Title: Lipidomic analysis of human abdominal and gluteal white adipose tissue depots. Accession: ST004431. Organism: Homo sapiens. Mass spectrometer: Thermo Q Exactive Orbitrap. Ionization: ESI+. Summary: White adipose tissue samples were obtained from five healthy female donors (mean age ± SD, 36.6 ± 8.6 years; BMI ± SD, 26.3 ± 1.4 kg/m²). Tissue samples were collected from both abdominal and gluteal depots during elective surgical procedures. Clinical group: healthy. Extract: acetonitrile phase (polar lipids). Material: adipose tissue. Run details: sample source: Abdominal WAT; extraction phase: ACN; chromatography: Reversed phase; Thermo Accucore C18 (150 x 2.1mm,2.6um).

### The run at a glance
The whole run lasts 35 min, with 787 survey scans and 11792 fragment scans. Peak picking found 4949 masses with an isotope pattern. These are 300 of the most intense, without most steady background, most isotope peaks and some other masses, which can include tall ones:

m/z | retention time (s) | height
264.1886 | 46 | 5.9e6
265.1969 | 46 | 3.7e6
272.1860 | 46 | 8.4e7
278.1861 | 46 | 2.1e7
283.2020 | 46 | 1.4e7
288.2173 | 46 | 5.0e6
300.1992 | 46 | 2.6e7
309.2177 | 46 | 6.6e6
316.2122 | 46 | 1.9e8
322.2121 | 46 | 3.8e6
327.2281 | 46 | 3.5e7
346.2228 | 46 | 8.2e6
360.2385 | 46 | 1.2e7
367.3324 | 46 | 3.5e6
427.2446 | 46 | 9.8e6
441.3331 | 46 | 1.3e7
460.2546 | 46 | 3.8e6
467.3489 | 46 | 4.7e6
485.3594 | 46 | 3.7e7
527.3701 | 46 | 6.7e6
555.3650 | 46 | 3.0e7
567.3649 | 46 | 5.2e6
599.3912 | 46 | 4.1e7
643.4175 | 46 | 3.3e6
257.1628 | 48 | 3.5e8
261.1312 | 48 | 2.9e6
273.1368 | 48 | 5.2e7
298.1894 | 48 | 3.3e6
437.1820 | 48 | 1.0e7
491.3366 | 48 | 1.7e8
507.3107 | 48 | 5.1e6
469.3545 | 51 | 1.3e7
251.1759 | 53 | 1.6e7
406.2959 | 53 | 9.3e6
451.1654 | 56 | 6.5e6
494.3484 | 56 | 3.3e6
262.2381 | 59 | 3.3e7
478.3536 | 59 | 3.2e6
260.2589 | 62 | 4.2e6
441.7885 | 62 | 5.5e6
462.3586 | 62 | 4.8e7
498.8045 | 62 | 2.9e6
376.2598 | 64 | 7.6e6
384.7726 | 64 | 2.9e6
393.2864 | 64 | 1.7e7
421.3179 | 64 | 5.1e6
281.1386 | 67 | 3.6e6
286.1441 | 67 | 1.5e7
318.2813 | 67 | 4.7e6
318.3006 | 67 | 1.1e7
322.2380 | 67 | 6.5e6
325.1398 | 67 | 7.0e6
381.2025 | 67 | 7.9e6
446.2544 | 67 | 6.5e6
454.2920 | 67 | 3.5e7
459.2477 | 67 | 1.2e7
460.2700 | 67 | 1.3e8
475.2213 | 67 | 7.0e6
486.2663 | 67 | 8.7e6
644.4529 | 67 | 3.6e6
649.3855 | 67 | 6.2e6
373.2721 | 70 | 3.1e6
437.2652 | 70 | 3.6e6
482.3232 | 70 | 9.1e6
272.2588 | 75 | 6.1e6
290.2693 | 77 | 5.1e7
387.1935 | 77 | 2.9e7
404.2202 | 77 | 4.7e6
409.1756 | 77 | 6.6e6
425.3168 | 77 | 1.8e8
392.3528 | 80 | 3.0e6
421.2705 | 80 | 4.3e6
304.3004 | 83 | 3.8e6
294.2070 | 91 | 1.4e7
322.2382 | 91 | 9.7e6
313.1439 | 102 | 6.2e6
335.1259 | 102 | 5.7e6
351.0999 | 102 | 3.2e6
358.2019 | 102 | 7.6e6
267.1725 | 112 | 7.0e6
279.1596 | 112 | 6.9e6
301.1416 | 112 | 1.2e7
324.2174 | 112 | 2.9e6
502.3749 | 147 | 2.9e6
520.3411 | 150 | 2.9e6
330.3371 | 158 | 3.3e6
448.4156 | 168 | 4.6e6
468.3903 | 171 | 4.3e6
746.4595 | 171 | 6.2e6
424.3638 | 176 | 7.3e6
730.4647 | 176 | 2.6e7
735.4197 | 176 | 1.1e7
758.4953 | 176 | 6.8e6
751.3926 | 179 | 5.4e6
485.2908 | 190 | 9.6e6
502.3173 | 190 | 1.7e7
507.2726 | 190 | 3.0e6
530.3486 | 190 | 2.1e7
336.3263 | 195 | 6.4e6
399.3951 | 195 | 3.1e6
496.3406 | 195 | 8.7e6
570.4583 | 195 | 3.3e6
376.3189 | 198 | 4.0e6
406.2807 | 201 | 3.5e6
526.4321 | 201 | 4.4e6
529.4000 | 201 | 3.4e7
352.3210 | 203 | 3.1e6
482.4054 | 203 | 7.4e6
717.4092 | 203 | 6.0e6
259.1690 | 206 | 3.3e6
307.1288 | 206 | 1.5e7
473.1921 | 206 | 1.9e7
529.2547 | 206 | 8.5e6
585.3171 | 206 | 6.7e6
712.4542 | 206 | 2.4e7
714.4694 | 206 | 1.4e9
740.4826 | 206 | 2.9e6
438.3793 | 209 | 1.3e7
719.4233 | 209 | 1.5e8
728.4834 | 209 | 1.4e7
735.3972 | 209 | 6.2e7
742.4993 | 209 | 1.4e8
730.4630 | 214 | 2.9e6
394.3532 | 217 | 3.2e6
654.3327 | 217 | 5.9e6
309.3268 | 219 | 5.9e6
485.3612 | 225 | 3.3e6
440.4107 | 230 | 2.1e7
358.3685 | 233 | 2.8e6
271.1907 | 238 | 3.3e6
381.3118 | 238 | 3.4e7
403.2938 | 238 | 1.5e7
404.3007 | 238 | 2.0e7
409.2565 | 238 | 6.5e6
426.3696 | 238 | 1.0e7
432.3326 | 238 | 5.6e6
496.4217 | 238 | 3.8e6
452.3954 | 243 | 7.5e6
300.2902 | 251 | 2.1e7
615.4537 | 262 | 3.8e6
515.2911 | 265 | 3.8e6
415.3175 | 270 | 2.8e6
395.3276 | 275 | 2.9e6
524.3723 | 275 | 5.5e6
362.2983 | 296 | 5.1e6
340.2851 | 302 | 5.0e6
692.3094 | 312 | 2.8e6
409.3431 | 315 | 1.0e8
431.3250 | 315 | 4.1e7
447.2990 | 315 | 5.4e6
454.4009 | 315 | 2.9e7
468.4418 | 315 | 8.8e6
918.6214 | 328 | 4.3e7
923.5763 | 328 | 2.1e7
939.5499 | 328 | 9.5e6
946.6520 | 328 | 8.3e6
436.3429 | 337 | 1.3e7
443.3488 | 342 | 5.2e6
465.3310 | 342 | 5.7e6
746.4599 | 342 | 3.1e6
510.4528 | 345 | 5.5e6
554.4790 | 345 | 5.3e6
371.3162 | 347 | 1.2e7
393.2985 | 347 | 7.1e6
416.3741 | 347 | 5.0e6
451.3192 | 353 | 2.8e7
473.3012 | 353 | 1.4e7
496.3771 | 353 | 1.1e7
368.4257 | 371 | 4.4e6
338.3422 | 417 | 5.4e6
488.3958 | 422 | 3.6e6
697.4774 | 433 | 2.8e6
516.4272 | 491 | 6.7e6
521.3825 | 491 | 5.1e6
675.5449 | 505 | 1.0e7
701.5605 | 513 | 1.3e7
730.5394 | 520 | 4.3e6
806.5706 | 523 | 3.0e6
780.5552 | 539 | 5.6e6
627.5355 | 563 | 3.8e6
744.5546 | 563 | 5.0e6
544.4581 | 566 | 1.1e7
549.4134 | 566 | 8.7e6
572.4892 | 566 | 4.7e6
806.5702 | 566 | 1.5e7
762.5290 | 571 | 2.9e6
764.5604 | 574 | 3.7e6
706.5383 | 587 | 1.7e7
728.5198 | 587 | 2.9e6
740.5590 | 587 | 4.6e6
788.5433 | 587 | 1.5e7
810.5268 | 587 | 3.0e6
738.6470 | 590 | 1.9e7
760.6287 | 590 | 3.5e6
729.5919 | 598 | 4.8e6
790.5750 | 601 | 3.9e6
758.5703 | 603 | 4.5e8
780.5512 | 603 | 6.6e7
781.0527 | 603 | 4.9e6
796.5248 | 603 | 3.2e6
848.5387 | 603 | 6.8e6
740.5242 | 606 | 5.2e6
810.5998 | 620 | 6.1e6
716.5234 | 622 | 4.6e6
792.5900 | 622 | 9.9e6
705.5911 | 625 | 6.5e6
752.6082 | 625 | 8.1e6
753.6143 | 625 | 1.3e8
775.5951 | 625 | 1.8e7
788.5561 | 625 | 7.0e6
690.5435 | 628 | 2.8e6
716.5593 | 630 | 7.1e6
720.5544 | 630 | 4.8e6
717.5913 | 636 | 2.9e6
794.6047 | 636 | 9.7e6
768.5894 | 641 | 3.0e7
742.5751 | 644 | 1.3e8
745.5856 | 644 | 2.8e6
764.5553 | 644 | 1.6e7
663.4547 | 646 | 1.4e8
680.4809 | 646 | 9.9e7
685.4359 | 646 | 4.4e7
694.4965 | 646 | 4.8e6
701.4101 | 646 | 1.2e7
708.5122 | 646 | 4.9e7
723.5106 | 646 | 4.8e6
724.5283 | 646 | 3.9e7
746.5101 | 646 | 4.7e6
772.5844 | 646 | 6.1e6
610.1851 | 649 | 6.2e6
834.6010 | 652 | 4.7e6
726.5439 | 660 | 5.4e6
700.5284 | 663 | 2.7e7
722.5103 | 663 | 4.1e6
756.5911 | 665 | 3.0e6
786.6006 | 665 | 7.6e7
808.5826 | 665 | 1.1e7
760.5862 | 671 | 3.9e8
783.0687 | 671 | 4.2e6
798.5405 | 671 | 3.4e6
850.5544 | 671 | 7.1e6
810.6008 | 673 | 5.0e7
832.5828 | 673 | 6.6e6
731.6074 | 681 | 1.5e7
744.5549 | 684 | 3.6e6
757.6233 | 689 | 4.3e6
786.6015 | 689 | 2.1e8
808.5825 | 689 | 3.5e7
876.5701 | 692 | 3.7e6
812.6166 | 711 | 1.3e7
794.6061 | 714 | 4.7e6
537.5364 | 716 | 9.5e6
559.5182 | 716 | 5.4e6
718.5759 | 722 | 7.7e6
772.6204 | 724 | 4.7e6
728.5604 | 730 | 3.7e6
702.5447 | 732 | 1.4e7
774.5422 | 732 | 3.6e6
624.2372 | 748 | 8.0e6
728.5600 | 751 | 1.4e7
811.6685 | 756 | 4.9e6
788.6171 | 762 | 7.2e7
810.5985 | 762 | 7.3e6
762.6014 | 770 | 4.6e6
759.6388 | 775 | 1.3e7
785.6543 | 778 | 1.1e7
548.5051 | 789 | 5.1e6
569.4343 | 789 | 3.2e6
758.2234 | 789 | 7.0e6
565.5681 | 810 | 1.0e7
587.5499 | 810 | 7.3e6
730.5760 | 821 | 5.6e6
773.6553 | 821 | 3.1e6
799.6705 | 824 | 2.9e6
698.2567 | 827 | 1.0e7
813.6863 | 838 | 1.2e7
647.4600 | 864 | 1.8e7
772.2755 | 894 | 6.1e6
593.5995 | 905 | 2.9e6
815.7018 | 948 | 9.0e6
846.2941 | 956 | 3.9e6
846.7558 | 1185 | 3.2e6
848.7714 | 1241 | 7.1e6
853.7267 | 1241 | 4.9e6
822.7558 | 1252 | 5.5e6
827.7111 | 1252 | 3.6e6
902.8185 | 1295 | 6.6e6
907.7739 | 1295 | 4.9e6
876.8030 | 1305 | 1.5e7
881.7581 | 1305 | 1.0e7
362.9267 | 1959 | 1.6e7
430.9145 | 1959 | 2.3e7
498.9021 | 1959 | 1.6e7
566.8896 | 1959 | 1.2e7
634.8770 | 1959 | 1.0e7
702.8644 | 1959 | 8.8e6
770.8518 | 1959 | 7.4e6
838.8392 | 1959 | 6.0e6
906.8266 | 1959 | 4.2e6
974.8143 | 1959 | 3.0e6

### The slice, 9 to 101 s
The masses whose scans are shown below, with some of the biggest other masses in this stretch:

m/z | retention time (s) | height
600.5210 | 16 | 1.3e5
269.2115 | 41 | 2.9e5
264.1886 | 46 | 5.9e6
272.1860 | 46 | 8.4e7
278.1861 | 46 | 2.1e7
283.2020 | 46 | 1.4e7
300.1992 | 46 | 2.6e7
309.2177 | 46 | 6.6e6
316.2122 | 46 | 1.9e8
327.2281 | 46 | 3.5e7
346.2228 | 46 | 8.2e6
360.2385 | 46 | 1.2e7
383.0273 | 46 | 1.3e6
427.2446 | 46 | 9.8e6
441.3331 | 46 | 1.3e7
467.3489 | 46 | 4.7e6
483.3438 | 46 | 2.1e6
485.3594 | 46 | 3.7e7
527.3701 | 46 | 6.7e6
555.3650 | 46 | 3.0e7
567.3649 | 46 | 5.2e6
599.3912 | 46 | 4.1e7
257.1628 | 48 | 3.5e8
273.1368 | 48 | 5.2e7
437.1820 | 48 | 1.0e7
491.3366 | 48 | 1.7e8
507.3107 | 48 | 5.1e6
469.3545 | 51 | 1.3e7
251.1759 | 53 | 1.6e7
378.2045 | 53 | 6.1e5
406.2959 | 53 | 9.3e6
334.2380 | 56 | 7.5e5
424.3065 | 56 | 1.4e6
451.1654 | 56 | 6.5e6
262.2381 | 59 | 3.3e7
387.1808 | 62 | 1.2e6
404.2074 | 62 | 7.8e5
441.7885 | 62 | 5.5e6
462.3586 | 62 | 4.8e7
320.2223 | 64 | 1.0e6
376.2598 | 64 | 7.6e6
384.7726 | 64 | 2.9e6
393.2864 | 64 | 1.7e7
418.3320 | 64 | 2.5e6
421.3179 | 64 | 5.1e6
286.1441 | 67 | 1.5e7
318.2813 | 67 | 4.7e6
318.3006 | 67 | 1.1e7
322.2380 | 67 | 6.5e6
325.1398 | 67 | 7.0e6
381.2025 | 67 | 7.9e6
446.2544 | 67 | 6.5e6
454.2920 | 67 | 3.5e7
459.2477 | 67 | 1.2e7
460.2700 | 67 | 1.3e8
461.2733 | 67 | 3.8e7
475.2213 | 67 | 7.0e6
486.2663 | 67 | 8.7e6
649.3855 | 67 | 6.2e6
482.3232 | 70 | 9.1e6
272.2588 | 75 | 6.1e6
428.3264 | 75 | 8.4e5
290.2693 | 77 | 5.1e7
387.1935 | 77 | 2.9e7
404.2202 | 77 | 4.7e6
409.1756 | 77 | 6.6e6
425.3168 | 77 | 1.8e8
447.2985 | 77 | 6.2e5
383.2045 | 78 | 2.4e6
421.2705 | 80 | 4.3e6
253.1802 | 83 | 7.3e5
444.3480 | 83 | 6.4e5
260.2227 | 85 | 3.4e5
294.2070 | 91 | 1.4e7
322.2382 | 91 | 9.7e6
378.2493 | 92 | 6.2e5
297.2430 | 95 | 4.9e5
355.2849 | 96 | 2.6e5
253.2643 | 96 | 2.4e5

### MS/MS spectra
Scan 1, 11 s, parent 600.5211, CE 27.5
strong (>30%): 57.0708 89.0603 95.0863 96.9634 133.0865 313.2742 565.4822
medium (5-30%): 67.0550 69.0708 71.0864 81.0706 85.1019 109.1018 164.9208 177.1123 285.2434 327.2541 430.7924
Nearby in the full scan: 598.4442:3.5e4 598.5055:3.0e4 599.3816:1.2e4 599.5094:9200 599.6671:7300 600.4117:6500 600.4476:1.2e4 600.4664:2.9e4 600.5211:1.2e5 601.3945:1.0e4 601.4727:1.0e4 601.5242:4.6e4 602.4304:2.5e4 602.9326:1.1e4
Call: Ion formula probably C35H70NO6+.
Annotated peaks: 57.0708 C4H9+ | 67.0550 C5H7+ | 69.0708 C5H9+ | 71.0864 C5H11+ | 81.0706 C6H9+ | 85.1019 C6H13+ | 95.0863 C7H11+ | 109.1018 C8H13+ | 285.2434 C17H33O3+ | 313.2742 C19H37O3+ | 327.2541 C19H35O4+

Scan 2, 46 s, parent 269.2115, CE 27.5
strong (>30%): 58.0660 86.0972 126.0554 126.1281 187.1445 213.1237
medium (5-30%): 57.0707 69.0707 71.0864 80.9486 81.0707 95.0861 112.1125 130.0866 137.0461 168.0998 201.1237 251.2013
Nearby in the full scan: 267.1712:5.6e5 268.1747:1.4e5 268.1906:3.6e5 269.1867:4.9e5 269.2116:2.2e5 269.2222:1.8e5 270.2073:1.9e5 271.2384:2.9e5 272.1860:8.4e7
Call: Low-mass fragments fit 95.0861 C7H11+, 81.0707 C6H9+. The spectrum may be mixed.

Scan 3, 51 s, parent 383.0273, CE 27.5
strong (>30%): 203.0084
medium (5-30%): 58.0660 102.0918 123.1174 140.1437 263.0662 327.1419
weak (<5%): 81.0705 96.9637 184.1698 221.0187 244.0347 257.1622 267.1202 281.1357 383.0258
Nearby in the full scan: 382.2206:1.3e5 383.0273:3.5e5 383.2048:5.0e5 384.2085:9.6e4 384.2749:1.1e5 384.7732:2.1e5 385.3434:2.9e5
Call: Low-mass fragments fit 140.1437 C9H18N+, 123.1174 C9H15+, 102.0918 C5H12NO+. The spectrum may be mixed.

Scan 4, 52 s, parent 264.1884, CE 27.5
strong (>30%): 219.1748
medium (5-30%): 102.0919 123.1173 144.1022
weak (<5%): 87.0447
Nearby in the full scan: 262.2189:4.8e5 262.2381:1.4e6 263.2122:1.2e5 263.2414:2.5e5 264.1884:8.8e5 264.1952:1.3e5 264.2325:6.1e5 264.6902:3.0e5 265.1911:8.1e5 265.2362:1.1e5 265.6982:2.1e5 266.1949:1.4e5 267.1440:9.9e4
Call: No annotation.

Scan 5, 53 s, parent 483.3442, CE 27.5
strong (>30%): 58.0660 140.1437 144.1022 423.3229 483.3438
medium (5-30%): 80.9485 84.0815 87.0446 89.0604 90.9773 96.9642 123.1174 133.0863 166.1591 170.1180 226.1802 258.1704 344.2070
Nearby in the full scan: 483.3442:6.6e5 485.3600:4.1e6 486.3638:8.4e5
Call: Ion formula probably C26H47N2O6+.
Annotated peaks: 58.0660 C3H8N+ | 84.0815 C5H10N+ | 87.0446 C4H7O2+ | 123.1174 C9H15+ | 140.1437 C9H18N+ | 144.1022 C7H14NO2+ | 166.1591 C11H20N+ | 170.1180 C9H16NO2+ | 226.1802 C13H24NO2+ | 258.1704 C13H24NO4+ | 423.3229 C24H43N2O4+ | 483.3438 C26H47N2O6+ precursor

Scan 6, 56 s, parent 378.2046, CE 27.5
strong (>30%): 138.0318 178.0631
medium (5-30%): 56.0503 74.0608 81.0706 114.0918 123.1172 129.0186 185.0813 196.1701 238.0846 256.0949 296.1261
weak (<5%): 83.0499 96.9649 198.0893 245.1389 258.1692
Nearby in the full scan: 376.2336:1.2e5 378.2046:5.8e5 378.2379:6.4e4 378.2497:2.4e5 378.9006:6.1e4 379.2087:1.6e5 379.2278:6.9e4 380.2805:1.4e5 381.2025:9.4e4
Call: Low-mass fragments fit 129.0186 C5H5O4+, 123.1172 C9H15+, 114.0918 C6H12NO+, 81.0706 C6H9+, 74.0608 C3H8NO+. Tentative formulas, best first: C17H33NO6P+, score 0.21.

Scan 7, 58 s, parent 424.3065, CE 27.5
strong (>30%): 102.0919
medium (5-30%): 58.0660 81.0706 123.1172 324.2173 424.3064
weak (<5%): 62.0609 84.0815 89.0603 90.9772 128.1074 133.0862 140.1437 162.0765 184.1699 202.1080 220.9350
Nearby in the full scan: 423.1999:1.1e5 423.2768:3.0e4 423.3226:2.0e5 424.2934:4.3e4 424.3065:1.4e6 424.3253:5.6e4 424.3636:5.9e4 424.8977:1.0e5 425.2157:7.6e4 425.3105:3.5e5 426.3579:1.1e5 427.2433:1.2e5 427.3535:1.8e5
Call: Composition C24H42NO5+; not identified further.
Annotated peaks: 58.0660 C3H8N+ | 62.0609 C2H8NO+ | 81.0706 C6H9+ | 102.0919 C5H12NO+ | 123.1172 C9H15+ | 128.1074 C7H14NO+ | 184.1699 C11H22NO+ | 424.3064 C24H42NO5+ precursor

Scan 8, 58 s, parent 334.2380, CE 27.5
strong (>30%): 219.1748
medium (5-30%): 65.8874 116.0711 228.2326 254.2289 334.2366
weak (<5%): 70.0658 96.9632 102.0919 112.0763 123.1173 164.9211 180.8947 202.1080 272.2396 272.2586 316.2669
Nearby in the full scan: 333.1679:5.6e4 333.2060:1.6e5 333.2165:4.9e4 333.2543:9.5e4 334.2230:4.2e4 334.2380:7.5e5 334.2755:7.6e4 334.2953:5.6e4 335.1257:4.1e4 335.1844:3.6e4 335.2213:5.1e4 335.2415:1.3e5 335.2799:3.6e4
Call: Likely formula C20H31NO3 ([M+H]+, ion C20H32NO3+).
Annotated peaks: 102.0919 C5H12NO+ | 116.0711 C5H10NO2+ | 123.1173 C9H15+ | 219.1748 C15H23O+ | 334.2366 C20H32NO3+ precursor
Possible structures for C20H31NO3 [M+H]+ (probability): CC(C)(C)c1cc(CN2CCCC2C(=O)O)cc(C(C)(C)C)c1O (in silico), p=17% | CC(C)(C)c1cc(CN2CCCC2C(=O)O)c(O)c(C(C)(C)C)c1, p=4% | something else, p=79%

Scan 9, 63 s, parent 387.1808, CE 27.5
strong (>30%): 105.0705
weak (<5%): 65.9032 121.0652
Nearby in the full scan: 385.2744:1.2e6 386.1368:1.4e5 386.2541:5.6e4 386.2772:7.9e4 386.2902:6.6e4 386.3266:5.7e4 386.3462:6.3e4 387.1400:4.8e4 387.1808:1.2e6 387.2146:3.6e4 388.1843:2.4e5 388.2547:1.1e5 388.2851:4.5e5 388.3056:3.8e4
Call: Composition C22H27O6+; not identified further.
Annotated peaks: 105.0705 C8H9+

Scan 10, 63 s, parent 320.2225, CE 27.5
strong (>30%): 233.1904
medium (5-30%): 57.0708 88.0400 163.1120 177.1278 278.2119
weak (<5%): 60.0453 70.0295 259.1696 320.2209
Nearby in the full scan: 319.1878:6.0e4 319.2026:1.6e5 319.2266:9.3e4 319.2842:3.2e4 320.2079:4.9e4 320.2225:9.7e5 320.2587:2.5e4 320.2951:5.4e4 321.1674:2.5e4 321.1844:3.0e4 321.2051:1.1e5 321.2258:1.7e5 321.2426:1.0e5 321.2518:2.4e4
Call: Composition C19H30NO3+; not identified further.
Annotated peaks: 57.0708 C4H9+ | 88.0400 C3H6NO2+ | 163.1120 C11H15O+ | 177.1278 C12H17O+ | 233.1904 C16H25O+ | 278.2119 C17H28NO2+ | 320.2209 C19H30NO3+ precursor

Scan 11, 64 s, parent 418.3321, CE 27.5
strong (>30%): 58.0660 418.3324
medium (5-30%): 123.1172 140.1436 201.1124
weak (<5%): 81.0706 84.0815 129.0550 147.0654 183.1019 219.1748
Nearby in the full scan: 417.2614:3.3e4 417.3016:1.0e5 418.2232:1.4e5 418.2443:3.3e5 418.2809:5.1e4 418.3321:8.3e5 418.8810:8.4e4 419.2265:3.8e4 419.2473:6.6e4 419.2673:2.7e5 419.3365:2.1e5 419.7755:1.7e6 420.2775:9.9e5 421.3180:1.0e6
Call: Likely formula C26H43NO3 ([M+H]+, ion C26H44NO3+).
Annotated peaks: 58.0660 C3H8N+ | 81.0706 C6H9+ | 84.0815 C5H10N+ | 123.1172 C9H15+ | 140.1436 C9H18N+ | 418.3324 C26H44NO3+ precursor
Possible structures for C26H43NO3 [M+H]+ (probability): CC1(C)CC(OC(=O)CCc2cc(C(C)(C)C)c(O)c(C(C)(C)C)c2)CC(C)(C)N1, p=45% | CC1(C)CC(OC(=O)CC(c2ccc(O)c(C(C)(C)C)c2)C(C)(C)C)CC(C)(C)N1, p=4% | CC(C(=O)OC1CC(C)(C)NC(C)(C)C1)c1cc(C(C)(C)C)c(O)c(C(C)(C)C)c1, p=4% | something else, p=47%

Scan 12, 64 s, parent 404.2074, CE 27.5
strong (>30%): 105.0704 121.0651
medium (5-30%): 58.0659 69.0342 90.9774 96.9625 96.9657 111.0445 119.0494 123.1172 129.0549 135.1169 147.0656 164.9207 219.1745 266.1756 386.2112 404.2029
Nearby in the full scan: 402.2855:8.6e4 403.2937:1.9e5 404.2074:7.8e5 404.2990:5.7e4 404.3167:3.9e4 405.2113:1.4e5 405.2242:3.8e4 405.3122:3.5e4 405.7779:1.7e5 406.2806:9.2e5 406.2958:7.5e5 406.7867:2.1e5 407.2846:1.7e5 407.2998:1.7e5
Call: Likely formula C22H26O6 ([M+NH4]+, ion C22H30NO6+).
Annotated peaks: 69.0342 C4H5O+ | 105.0704 C8H9+ | 111.0445 C6H7O2+ | 119.0494 C8H7O+ | 121.0651 C8H9O+ | 123.1172 C9H15+ | 129.0549 C6H9O3+ | 135.1169 C10H15+ | 147.0656 C6H11O4+ | 219.1745 C15H23O+ | 266.1756 C15H24NO3+
Possible structures for C22H26O6 [M+NH4]+ (probability): Cc1ccc(C2OC3COC(c4ccc(C)cc4)OC3C(C(O)CO)O2)cc1, p=47% | Cc1ccc(C2OCC(C(O)C(O)C3COC(c4ccc(C)cc4)O3)O2)cc1, p=9% | Cc1ccccc1C1OC2COC(c3ccccc3C)OC2C(C(O)CO)O1, p=4% | Cc1ccc(C2OCC(C3OC(c4ccc(C)cc4)OC3C(O)CO)O2)cc1, p=3% | something else, p=37%

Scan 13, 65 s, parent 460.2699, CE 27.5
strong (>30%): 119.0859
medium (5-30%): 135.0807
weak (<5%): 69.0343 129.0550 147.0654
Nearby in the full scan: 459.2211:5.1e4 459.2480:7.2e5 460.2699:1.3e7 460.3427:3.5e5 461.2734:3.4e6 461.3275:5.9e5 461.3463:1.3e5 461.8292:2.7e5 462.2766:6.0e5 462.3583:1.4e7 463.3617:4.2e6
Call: Level 4: C26H38NO6+.
Annotated peaks: 119.0859 C9H11+ | 135.0807 C9H11O+

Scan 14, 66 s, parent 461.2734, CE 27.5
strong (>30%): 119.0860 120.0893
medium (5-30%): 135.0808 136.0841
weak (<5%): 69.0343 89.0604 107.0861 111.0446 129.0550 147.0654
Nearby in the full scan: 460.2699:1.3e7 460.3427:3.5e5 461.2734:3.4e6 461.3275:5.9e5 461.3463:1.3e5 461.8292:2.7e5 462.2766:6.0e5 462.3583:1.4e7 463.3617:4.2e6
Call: Low-mass fragments fit 135.0808 C9H11O+, 119.0860 C9H11+.

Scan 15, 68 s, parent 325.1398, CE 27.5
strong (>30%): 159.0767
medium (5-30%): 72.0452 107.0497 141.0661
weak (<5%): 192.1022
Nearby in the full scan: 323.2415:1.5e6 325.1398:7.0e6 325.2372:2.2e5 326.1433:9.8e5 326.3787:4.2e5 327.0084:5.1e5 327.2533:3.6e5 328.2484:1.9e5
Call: Ion formula probably C15H21N2O6+.
Annotated peaks: 72.0452 C3H6NO+ | 107.0497 C7H7O+ | 141.0661 C6H9N2O2+ | 159.0767 C6H11N2O3+

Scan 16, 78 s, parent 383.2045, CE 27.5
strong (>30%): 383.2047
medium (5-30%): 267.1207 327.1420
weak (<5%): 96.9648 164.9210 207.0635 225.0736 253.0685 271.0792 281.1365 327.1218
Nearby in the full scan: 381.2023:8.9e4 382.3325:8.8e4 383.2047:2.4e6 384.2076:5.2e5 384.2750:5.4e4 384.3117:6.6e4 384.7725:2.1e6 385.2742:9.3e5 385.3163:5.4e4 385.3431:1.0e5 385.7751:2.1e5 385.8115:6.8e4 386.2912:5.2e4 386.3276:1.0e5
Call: [M+Na]+ of C18H32O7, probably Tributyl citrate, CCCCOC(=O)CC(O)(CC(=O)OCCCC)C(=O)OCCCC.
Annotated peaks: 207.0635 C9H12NaO4+ | 225.0736 C9H14NaO5+ | 253.0685 C10H14NaO6+ | 267.1207 C12H20NaO5+ | 271.0792 C10H16NaO7+ | 281.1365 C13H22NaO5+ | 327.1420 C14H24NaO7+ | 383.2047 C18H32NaO7+ precursor
Possible structures for C18H32O7 [M+Na]+ (probability): Tributyl citrate, CCCCOC(=O)CC(O)(CC(=O)OCCCC)C(=O)OCCCC, p=88% | tris(2-methylpropyl) 2-hydroxypropane-1,2,3-tricarboxylate, CC(C)COC(=O)CC(O)(CC(=O)OCC(C)C)C(=O)OCC(C)C, p=6% | something else, p=6%

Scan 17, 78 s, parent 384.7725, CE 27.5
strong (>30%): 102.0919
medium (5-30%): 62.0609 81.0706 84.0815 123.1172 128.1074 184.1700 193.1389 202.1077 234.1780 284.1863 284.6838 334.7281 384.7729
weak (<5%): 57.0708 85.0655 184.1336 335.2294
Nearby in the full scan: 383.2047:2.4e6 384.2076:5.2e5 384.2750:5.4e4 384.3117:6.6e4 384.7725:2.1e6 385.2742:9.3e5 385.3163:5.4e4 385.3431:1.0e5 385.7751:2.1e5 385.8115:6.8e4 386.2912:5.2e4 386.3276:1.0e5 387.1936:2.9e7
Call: Low-mass fragments fit 128.1074 C7H14NO+, 123.1172 C9H15+, 102.0919 C5H12NO+, 84.0815 C5H10N+, 81.0706 C6H9+.

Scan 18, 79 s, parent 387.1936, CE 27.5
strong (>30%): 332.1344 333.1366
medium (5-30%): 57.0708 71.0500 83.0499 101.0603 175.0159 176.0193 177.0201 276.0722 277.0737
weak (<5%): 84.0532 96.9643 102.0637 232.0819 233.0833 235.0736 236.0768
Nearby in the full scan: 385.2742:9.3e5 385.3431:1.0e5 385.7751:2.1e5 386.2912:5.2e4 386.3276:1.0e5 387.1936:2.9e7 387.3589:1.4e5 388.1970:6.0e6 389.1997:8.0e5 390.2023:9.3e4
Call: Ion formula probably C21H27N2O5+. This scan alone may not settle the call.
Annotated peaks: 57.0708 C4H9+ | 71.0500 C4H7O+ | 83.0499 C5H7O+ | 101.0603 C5H9O2+ | 333.1366 C21H19NO3+•

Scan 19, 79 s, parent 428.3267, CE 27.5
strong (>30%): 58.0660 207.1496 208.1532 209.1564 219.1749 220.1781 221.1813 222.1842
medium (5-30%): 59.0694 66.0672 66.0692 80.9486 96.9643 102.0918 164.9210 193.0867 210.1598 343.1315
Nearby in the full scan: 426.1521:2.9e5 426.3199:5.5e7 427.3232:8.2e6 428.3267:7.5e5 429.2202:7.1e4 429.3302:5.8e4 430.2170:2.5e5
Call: Low-mass fragments fit 102.0918 C5H12NO+.

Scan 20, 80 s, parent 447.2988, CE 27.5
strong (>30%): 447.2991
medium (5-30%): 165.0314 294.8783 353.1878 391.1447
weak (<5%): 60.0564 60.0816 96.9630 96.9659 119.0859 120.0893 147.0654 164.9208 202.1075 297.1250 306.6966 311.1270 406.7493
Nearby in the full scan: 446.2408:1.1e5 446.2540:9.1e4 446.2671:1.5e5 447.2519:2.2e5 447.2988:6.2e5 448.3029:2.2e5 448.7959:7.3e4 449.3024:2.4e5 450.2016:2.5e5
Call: Composition C27H40N2NaO2+; not identified further. This ion alone may not settle the call.

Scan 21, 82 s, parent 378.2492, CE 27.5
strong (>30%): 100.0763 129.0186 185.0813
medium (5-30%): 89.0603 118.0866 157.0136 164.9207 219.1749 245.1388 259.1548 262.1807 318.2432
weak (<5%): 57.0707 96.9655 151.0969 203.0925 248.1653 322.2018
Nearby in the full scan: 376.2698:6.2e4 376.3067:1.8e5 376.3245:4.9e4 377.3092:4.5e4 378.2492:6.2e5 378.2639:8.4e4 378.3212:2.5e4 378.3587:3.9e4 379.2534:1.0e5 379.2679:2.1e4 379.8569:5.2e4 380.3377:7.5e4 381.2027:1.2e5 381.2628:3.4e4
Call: Composition C18H36NO7+; not identified further.
Annotated peaks: 57.0707 C4H9+ | 89.0603 C4H9O2+ | 129.0186 C5H5O4+ | 157.0136 C6H5O5+ | 185.0813 C9H13O4+ | 219.1749 C15H23O+ | 245.1388 C12H21O5+ | 259.1548 C13H23O5+ | 262.1807 C16H24NO2+

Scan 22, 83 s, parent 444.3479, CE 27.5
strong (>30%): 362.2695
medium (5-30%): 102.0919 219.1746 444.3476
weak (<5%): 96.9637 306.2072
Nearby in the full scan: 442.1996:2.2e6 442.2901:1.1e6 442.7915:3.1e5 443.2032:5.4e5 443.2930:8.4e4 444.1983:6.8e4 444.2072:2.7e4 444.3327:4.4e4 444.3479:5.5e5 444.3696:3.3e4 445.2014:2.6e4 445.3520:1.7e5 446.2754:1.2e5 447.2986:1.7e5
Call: Likely formula C28H45NO3 ([M+H]+, ion C28H46NO3+).
Annotated peaks: 102.0919 C5H12NO+ | 219.1746 C15H23O+ | 362.2695 C22H36NO3+ | 444.3476 C28H46NO3+ precursor
Possible structures for C28H45NO3 [M+H]+ (probability): CC(C)(C)c1cc(CCC(=O)OCCN2C(C)(C)C=CCC2(C)C)cc(C(C)(C)C)c1O (in silico), p=18% | something else, p=82%

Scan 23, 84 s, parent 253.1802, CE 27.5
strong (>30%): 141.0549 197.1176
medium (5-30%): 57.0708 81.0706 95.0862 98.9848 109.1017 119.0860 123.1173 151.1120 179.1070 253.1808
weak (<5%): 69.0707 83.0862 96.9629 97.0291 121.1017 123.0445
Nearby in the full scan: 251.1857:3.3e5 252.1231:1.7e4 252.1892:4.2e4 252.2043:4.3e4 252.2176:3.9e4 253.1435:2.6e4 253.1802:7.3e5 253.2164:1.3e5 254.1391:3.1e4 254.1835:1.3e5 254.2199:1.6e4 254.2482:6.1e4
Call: Likely formula C15H24O3 ([M+H]+, ion C15H25O3+).
Annotated peaks: 57.0708 C4H9+ | 81.0706 C6H9+ | 83.0862 C6H11+ | 95.0862 C7H11+ | 109.1017 C8H13+ | 119.0860 C9H11+ | 123.0445 C7H7O2+ | 123.1173 C9H15+ | 141.0549 C7H9O3+ | 151.1120 C10H15O+ | 179.1070 C11H15O2+ | 197.1176 C11H17O3+ | 253.1808 C15H25O3+ precursor

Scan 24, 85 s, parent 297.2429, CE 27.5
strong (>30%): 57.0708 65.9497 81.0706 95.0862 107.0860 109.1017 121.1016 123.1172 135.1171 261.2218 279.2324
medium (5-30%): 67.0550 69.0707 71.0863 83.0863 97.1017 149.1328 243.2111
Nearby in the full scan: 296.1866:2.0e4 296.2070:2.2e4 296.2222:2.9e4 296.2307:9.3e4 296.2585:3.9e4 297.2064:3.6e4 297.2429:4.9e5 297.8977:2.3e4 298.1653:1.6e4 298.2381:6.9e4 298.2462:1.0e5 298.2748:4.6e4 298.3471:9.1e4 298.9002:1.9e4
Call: Composition C18H33O3+; not identified further.
Annotated peaks: 57.0708 C4H9+ | 67.0550 C5H7+ | 69.0707 C5H9+ | 71.0863 C5H11+ | 81.0706 C6H9+ | 83.0863 C6H11+ | 95.0862 C7H11+ | 97.1017 C7H13+ | 107.0860 C8H11+ | 109.1017 C8H13+ | 121.1016 C9H13+ | 123.1172 C9H15+ | 135.1171 C10H15+ | 149.1328 C11H17+ | 243.2111 C18H27+ | 261.2218 C18H29O+ | 279.2324 C18H31O2+

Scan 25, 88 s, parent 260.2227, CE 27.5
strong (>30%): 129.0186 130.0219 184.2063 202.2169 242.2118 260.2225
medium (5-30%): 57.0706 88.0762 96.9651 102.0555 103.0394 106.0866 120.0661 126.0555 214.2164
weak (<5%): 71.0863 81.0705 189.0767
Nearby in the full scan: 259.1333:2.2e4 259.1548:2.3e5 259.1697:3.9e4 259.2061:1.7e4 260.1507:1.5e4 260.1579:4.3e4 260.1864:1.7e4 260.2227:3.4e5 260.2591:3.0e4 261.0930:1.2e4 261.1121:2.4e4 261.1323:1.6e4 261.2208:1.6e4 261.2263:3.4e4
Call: Likely formula C14H29NO3 ([M+H]+, ion C14H30NO3+).
Annotated peaks: 57.0706 C4H9+ | 71.0863 C5H11+ | 81.0705 C6H9+ | 88.0762 C4H10NO+ | 102.0555 C4H8NO2+ | 103.0394 C4H7O3+ | 106.0866 C4H12NO2+ | 120.0661 C4H10NO3+ | 184.2063 C12H26N+ | 202.2169 C12H28NO+ | 242.2118 C14H28NO2+ | 260.2225 C14H30NO3+ precursor
Possible structures for C14H29NO3 [M+H]+ (probability): CCCCCCCCCCN(CCO)C(=O)CO (in silico), p=17% | something else, p=83%

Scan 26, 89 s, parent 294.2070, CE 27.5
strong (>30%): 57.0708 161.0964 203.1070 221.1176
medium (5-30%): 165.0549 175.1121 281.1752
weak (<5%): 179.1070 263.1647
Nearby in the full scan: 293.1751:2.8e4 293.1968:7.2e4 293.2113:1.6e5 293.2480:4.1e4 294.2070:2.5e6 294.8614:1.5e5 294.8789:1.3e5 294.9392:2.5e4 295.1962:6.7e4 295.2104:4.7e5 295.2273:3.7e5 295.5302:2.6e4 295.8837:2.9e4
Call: Composition C17H28NO3+; not identified further. Likely class: Benzene and substituted derivatives.
Annotated peaks: 57.0708 C4H9+ | 161.0964 C11H13O+ | 165.0549 C9H9O3+ | 175.1121 C12H15O+ | 179.1070 C11H15O2+ | 221.1176 C13H17O3+

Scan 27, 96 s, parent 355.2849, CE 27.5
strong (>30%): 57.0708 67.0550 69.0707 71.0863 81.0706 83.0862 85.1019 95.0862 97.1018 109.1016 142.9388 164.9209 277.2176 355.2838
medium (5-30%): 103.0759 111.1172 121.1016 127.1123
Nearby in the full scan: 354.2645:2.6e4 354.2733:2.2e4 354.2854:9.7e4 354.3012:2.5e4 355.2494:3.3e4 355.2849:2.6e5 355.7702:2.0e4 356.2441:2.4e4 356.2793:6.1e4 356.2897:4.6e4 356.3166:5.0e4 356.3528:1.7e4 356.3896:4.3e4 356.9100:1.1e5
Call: Composition C21H39O4+; not identified further. Possibly formed in the source.
Annotated peaks: 57.0708 C4H9+ | 67.0550 C5H7+ | 69.0707 C5H9+ | 71.0863 C5H11+ | 81.0706 C6H9+ | 83.0862 C6H11+ | 85.1019 C6H13+ | 95.0862 C7H11+ | 97.1018 C7H13+ | 103.0759 C5H11O2+ | 109.1016 C8H13+ | 111.1172 C8H15+ | 121.1016 C9H13+ | 127.1123 C8H15O+ | 277.2176 C18H29O2+ | 355.2838 C21H39O4+ precursor

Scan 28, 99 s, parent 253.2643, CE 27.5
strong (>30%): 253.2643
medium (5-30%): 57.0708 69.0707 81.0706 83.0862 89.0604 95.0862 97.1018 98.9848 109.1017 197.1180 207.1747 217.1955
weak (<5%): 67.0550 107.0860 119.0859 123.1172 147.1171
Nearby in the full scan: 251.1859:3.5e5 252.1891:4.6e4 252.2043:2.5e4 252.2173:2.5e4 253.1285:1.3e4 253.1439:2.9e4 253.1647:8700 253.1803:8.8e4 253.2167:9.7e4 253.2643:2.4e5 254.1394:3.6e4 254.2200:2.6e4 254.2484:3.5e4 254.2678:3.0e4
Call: Low-mass fragments fit 123.1172 C9H15+, 109.1017 C8H13+, 97.1018 C7H13+, 95.0862 C7H11+, 83.0862 C6H11+, 81.0706 C6H9+. The spectrum may be mixed.

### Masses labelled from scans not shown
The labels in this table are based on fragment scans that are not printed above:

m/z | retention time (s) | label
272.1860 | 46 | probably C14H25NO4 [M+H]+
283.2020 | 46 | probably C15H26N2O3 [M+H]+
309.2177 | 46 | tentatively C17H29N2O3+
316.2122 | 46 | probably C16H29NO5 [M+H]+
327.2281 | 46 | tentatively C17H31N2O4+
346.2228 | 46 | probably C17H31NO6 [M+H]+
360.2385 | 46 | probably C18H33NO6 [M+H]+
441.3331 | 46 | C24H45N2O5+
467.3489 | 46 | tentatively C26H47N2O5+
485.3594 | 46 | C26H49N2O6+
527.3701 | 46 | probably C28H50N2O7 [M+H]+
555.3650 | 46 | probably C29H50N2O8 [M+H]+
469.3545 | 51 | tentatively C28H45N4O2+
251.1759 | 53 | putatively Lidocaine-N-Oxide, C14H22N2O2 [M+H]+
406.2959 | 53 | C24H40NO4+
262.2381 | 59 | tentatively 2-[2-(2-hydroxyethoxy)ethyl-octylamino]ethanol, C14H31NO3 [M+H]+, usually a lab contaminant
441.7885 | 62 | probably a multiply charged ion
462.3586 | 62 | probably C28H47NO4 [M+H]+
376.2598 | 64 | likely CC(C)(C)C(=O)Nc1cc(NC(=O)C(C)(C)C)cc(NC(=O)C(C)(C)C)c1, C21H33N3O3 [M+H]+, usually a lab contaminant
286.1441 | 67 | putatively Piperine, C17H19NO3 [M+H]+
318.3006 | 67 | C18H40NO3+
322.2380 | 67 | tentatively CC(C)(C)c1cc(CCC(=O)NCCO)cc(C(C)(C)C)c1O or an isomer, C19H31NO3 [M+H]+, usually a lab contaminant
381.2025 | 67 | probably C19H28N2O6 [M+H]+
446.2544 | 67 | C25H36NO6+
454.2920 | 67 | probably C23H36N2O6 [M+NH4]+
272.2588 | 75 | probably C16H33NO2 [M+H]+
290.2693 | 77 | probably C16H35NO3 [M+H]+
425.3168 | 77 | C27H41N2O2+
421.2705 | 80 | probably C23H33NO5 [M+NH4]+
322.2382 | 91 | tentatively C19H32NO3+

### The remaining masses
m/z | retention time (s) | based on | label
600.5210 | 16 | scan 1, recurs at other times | tentatively C35H70NO6+ (perhaps background, or a peak's tail)
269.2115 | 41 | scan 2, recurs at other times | unlabelled (perhaps background, or a peak's tail)
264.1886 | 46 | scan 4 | unlabelled
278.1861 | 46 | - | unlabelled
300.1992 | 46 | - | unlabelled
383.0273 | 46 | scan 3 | unlabelled
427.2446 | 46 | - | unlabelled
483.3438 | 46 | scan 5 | tentatively C26H47N2O6+
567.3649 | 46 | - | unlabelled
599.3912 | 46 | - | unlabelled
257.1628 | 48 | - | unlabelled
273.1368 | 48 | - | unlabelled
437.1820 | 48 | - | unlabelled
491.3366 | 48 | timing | probably [M+Na]+ of the molecule that gives 469.3545 (tentatively C28H44N4O2)
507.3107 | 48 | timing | probably [M+K]+ of the molecule that gives 469.3545 (tentatively C28H44N4O2)
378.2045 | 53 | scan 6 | unlabelled
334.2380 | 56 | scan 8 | probably C20H31NO3 [M+H]+
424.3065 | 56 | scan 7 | C24H42NO5+
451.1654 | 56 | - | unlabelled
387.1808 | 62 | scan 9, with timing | probably [M+H]+ of the molecule that gives 404.2074 (C22H26O6)
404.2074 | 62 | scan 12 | probably C22H26O6 [M+NH4]+
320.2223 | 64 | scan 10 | C19H30NO3+
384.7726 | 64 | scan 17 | unlabelled
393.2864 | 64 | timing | probably [M+NH4]+ of the molecule that gives 376.2598 (C21H33N3O3), usually a lab contaminant
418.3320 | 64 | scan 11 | probably C26H43NO3 [M+H]+
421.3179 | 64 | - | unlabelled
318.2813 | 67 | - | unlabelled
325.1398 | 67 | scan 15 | tentatively C15H21N2O6+
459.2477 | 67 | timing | probably [M+Na]+ of the molecule that gives 454.2920 (C23H36N2O6)
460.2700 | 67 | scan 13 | C26H38NO6+
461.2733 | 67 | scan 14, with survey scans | probably an isotope peak of 460.2700
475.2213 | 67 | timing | probably [M+K]+ of the molecule that gives 454.2920 (C23H36N2O6)
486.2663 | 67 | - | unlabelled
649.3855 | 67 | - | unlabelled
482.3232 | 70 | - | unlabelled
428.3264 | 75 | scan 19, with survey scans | probably an isotope peak of 425.3168
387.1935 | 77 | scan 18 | tentatively C21H27N2O5+, which with 409.1756 and 404.2202 fits [M+H]+ of C21H26N2O5
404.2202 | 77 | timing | probably [M+NH4]+ of the molecule that gives 387.1935 (tentatively C21H26N2O5)
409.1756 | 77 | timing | probably [M+Na]+ of the molecule that gives 387.1935 (tentatively C21H26N2O5)
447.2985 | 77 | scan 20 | probably C27H40N2NaO2+
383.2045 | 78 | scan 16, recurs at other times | likely Tributyl citrate, C18H32O7 [M+Na]+, usually a lab contaminant (perhaps background, or a peak's tail)
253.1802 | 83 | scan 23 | probably C15H24O3 [M+H]+
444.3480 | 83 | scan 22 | probably C28H45NO3 [M+H]+
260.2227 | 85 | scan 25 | probably C14H29NO3 [M+H]+
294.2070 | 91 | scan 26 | C17H28NO3+
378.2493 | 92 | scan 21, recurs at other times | C18H36NO7+ (perhaps background, or a peak's tail)
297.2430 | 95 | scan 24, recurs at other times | C18H33O3+ (perhaps background, or a peak's tail)
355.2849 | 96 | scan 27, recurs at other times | C21H39O4+ (perhaps background, or a peak's tail)
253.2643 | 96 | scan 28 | unlabelled

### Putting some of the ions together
- At 51 s, 3 masses probably come from one molecule, C28H44N4O2: 469.3545 [M+H]+, 491.3366 [M+Na]+ and 507.3107 [M+K]+.
- At 62 s, 2 masses probably come from one molecule, C22H26O6: 404.2074 [M+NH4]+ and 387.1808 [M+H]+.
- At 64 s, 2 masses probably come from one molecule, likely CC(C)(C)C(=O)Nc1cc(NC(=O)C(C)(C)C)cc(NC(=O)C(C)(C)C)c1 (C21H33N3O3), usually a lab contaminant: 376.2598 [M+H]+ and 393.2864 [M+NH4]+.
- At 67 s, 3 masses probably come from one molecule, C23H36N2O6: 454.2920 [M+NH4]+, 459.2477 [M+Na]+ and 475.2213 [M+K]+.
- At 77 s, 3 masses probably come from one molecule, C21H26N2O5: 387.1935 [M+H]+, 409.1756 [M+Na]+ and 404.2202 [M+NH4]+.